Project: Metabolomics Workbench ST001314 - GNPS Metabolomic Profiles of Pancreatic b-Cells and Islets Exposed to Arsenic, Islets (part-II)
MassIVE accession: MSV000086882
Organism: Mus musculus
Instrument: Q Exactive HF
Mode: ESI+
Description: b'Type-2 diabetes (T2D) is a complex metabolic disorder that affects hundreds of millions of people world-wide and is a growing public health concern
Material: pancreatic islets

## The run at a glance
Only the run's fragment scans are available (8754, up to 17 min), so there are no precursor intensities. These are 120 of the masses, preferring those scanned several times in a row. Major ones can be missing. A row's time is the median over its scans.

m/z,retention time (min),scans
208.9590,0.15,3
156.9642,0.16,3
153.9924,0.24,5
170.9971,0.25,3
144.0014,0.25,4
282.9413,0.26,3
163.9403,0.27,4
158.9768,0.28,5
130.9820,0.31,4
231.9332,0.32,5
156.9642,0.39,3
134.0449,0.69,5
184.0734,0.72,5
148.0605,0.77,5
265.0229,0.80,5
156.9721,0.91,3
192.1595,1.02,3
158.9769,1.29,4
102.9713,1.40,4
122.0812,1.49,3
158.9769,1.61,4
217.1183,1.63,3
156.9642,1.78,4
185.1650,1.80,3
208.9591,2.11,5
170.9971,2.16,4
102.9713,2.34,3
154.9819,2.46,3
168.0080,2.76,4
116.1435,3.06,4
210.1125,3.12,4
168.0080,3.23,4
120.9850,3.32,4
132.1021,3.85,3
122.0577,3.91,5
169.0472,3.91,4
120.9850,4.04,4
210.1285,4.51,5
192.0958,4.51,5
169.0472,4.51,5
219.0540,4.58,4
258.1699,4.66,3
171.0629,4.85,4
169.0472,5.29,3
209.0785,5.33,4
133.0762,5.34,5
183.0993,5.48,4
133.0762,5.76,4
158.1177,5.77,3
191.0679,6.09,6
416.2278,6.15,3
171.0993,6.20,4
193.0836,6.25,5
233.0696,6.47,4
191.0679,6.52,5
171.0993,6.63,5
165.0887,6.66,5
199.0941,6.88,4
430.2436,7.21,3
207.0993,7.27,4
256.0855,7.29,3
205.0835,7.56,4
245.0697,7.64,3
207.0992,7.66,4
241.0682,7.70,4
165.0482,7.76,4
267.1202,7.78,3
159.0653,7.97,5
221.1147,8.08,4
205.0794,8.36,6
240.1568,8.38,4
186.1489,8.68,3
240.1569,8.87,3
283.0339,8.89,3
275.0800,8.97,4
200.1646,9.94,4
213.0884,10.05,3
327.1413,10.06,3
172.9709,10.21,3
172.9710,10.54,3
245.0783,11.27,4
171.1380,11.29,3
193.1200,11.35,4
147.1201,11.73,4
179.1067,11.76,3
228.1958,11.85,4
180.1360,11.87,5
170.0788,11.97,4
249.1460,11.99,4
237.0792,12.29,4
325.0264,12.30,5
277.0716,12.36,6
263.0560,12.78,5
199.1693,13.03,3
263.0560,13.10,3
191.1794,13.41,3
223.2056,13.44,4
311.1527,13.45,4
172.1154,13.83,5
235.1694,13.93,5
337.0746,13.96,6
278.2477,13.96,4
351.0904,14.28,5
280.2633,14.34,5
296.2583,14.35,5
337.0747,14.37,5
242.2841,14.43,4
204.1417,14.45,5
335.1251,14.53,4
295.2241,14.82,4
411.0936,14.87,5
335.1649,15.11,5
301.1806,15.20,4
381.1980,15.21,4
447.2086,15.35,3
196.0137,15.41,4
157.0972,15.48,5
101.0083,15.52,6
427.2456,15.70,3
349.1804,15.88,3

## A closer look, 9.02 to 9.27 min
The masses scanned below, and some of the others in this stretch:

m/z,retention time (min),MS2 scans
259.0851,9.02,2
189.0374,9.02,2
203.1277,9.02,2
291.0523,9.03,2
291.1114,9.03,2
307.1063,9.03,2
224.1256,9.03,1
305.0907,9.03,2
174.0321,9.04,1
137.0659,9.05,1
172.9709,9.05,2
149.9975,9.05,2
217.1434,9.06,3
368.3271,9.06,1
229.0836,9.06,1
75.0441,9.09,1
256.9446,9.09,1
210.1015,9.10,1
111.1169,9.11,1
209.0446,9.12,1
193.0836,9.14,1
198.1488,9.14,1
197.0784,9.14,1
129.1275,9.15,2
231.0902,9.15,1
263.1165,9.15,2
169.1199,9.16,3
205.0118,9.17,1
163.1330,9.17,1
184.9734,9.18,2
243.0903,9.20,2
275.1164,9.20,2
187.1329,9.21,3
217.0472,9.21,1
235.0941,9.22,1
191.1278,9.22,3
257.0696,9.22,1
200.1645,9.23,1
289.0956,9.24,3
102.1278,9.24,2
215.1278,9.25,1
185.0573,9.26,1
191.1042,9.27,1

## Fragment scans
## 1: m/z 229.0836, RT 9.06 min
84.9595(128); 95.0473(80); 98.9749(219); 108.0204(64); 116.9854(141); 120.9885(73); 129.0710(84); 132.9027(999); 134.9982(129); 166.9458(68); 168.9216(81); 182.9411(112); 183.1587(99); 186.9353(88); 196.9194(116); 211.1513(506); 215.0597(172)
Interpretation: The ion is C9H18KO4+. Another ion of the same compound would help confirm this.

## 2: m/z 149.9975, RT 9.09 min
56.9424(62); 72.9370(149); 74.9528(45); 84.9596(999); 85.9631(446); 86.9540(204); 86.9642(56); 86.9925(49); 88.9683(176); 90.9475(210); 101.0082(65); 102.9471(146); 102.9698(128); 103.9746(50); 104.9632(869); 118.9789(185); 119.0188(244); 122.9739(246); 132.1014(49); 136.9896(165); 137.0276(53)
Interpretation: Likely inorganic or metal-containing ion.

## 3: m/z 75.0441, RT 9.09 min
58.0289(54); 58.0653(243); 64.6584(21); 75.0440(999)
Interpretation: C3H7O2+; most likely C3H6O2 as [M+H]+. No structure assigned.

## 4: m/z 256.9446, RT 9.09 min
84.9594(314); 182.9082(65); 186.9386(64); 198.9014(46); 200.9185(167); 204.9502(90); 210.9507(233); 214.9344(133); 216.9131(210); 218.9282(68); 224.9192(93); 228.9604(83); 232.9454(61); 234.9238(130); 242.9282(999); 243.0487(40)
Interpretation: Likely inorganic or metal-containing ion.

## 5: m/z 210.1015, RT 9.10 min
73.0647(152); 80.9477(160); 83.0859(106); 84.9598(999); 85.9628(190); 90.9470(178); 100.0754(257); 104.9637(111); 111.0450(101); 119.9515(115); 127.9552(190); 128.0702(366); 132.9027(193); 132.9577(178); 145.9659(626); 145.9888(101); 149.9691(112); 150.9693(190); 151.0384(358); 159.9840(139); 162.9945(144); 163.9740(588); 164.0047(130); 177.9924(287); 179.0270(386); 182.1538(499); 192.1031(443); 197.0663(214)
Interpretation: No confident match or formula.

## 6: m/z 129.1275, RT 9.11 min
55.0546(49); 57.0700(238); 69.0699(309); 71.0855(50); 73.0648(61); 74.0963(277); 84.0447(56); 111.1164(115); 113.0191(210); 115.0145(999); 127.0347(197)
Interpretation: C8H17O+; most likely C8H16O as [M+H]+. No structure assigned. Much of the strong signal is not assigned to this ion.

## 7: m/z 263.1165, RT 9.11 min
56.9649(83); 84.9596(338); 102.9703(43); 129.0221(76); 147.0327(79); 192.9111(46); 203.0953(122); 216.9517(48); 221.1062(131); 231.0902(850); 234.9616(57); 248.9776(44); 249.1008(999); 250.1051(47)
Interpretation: Likely calcium adduct ion: CaC10H23O5+.

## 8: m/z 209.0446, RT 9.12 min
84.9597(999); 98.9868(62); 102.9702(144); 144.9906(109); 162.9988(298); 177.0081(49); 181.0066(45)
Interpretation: Likely calcium adduct ion: CaC5H12N3O2Na+.

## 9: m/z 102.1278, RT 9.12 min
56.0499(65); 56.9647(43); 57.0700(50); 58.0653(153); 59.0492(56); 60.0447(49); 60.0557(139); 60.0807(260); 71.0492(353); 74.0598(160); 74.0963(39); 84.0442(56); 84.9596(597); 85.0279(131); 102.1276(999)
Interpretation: C6H16N+; most likely C6H15N as [M+H]+. No structure assigned.

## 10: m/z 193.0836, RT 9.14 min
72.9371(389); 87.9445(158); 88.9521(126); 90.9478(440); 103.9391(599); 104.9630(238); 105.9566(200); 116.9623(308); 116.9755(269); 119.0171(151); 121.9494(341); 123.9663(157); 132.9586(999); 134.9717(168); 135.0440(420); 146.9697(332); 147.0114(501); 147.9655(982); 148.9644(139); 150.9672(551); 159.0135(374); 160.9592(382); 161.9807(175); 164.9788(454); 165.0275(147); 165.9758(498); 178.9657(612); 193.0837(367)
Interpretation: Best ion formula, uncertain: C9H14NaO3+. Another ion of the same compound would help confirm this. Much of the strong signal is not assigned to this ion.

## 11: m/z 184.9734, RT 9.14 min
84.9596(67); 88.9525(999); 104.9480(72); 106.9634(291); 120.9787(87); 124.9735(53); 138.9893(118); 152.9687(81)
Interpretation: Likely inorganic or metal-containing ion.

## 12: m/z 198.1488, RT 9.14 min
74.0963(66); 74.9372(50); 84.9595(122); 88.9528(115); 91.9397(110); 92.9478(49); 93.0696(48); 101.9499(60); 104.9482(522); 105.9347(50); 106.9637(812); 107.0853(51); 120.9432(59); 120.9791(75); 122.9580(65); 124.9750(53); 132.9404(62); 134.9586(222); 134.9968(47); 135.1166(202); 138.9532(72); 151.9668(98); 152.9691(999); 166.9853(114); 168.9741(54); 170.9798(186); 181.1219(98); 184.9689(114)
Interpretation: Best ion formula, uncertain: C11H20NO2+. The call may need more than this one scan. Much of the strong signal is not assigned to this ion.

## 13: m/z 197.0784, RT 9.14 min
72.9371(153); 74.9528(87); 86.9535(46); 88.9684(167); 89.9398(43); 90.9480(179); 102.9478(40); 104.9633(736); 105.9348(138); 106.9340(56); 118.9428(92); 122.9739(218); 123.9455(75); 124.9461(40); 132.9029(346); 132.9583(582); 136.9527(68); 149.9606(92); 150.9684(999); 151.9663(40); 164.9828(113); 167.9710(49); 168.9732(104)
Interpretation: Likely inorganic or metal-containing ion.

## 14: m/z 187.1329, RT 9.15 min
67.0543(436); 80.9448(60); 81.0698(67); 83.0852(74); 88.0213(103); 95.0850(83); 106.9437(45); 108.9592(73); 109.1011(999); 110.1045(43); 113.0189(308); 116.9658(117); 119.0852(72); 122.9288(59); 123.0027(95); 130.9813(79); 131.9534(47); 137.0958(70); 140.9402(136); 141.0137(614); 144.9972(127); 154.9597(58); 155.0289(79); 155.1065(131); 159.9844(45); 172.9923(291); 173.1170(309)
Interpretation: C10H19O3+; most likely C10H18O3 as [M+H]+. No structure assigned.
Possible structures for C10H18O3 [M+H]+ (probability):
- Methyl 9-oxononanoate, COC(=O)CCCCCCCC=O 0.11
- methyl 8-oxononanoate, COC(=O)CCCCCCC(C)=O 0.05
- not listed 0.84
Fragment ions:
- m/z 173.1170 C9H17O3+ loss of CH2
- m/z 155.1065 C9H15O2+ loss of CH4O
- m/z 137.0958 C9H13O+
- m/z 119.0852 C9H11+
- m/z 109.1011 C8H13+ loss of C2H6O3
- m/z 95.0850 C7H11+ loss of C3H8O3
- m/z 83.0852 C6H11+ loss of C4H8O3
- m/z 81.0698 C6H9+ loss of C4H10O3
- m/z 67.0543 C5H7+ loss of C5H12O3

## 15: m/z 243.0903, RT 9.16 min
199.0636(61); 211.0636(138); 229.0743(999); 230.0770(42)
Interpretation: Likely metal adduct ion.

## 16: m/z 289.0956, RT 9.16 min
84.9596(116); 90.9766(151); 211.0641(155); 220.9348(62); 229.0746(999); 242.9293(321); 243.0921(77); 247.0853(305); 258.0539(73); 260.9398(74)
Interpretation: Mass differences fit C2H2O to 247.0853, C2H4O2 to 229.0746.

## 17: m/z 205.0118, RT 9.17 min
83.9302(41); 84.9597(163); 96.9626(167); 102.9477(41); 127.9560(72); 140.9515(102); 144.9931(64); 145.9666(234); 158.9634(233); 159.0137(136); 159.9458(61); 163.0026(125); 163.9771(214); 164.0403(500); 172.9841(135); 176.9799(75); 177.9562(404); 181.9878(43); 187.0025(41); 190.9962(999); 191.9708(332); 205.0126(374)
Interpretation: Likely inorganic or metal-containing ion.

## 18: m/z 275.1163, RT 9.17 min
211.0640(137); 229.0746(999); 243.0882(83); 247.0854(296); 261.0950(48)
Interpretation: Likely metal adduct ion.

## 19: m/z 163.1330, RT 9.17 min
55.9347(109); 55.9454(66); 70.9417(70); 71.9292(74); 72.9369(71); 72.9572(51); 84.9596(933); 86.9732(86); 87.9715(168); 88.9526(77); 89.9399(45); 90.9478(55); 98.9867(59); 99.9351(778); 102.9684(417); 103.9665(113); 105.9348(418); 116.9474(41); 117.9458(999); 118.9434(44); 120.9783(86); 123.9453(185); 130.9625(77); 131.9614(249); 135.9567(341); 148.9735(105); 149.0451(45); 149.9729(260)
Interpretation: Likely inorganic or metal-containing ion.

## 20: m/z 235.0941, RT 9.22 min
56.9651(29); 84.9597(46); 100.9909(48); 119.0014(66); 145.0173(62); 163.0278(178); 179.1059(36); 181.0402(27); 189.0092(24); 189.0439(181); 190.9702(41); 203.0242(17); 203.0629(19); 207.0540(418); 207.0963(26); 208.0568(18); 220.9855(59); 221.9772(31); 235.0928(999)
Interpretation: Best ion formula, uncertain: C11H16NaO4+. The call may need more than this one scan.

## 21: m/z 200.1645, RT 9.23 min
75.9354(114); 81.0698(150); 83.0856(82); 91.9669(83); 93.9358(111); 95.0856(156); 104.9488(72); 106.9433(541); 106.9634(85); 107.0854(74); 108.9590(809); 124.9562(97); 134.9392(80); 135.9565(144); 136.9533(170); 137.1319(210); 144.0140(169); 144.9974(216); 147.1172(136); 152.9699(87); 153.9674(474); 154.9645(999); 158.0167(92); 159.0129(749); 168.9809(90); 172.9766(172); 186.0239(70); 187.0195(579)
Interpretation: Best ion formula, uncertain: C11H22NO2+. Much of the strong signal is not assigned to this ion.

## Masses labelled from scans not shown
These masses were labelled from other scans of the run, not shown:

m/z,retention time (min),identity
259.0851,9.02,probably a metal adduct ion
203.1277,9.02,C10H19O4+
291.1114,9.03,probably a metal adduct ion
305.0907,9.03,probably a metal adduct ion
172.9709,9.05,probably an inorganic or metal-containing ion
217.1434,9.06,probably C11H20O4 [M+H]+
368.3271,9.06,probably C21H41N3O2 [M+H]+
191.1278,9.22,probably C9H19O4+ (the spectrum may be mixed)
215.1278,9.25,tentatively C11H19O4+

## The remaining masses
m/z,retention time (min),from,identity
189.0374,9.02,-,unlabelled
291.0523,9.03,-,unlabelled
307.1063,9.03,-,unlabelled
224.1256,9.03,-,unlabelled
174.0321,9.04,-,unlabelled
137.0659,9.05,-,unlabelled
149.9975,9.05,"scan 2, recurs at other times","probably an inorganic or metal-containing ion (perhaps background, or a peak's tail)"
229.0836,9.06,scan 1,probably C9H18KO4+
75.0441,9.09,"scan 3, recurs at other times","probably C3H6O2 [M+H]+ (perhaps background, or a peak's tail)"
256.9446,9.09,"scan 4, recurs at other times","probably an inorganic or metal-containing ion (perhaps background, or a peak's tail)"
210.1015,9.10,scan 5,unlabelled
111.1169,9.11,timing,probably [M+H-H2O]+ of the molecule that gives 129.1275 (C8H16O)
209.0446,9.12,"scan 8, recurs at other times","probably a calcium adduct ion (perhaps background, or a peak's tail)"
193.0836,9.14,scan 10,tentatively C9H14NaO3+ (the spectrum may be mixed)
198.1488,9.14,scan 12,tentatively C11H20NO2+ (the spectrum may be mixed)
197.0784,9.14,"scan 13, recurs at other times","probably an inorganic or metal-containing ion (perhaps background, or a peak's tail)"
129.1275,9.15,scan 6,probably C8H16O [M+H]+ (the spectrum may be mixed)
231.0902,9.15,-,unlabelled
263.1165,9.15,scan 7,probably a calcium adduct ion
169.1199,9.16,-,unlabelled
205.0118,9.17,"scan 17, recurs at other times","probably an inorganic or metal-containing ion (perhaps background, or a peak's tail)"
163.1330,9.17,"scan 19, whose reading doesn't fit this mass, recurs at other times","unlabelled (perhaps background, or a peak's tail)"
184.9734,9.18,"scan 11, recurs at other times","probably an inorganic or metal-containing ion (perhaps background, or a peak's tail)"
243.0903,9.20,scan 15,probably a metal adduct ion
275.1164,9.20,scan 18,probably a metal adduct ion
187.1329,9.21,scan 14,probably C10H18O3 [M+H]+
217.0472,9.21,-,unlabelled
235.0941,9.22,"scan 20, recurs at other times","tentatively C11H16NaO4+ (perhaps background, or a peak's tail)"
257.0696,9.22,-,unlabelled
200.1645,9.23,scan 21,tentatively C11H22NO2+ (the spectrum may be mixed)
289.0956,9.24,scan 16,unlabelled
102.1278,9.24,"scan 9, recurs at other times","probably C6H15N [M+H]+ (perhaps background, or a peak's tail)"
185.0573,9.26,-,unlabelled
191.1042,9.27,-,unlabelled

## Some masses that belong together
- At 9.15 min, 2 masses probably come from one molecule, C8H16O: 129.1275 [M+H]+ and 111.1169 [M+H-H2O]+.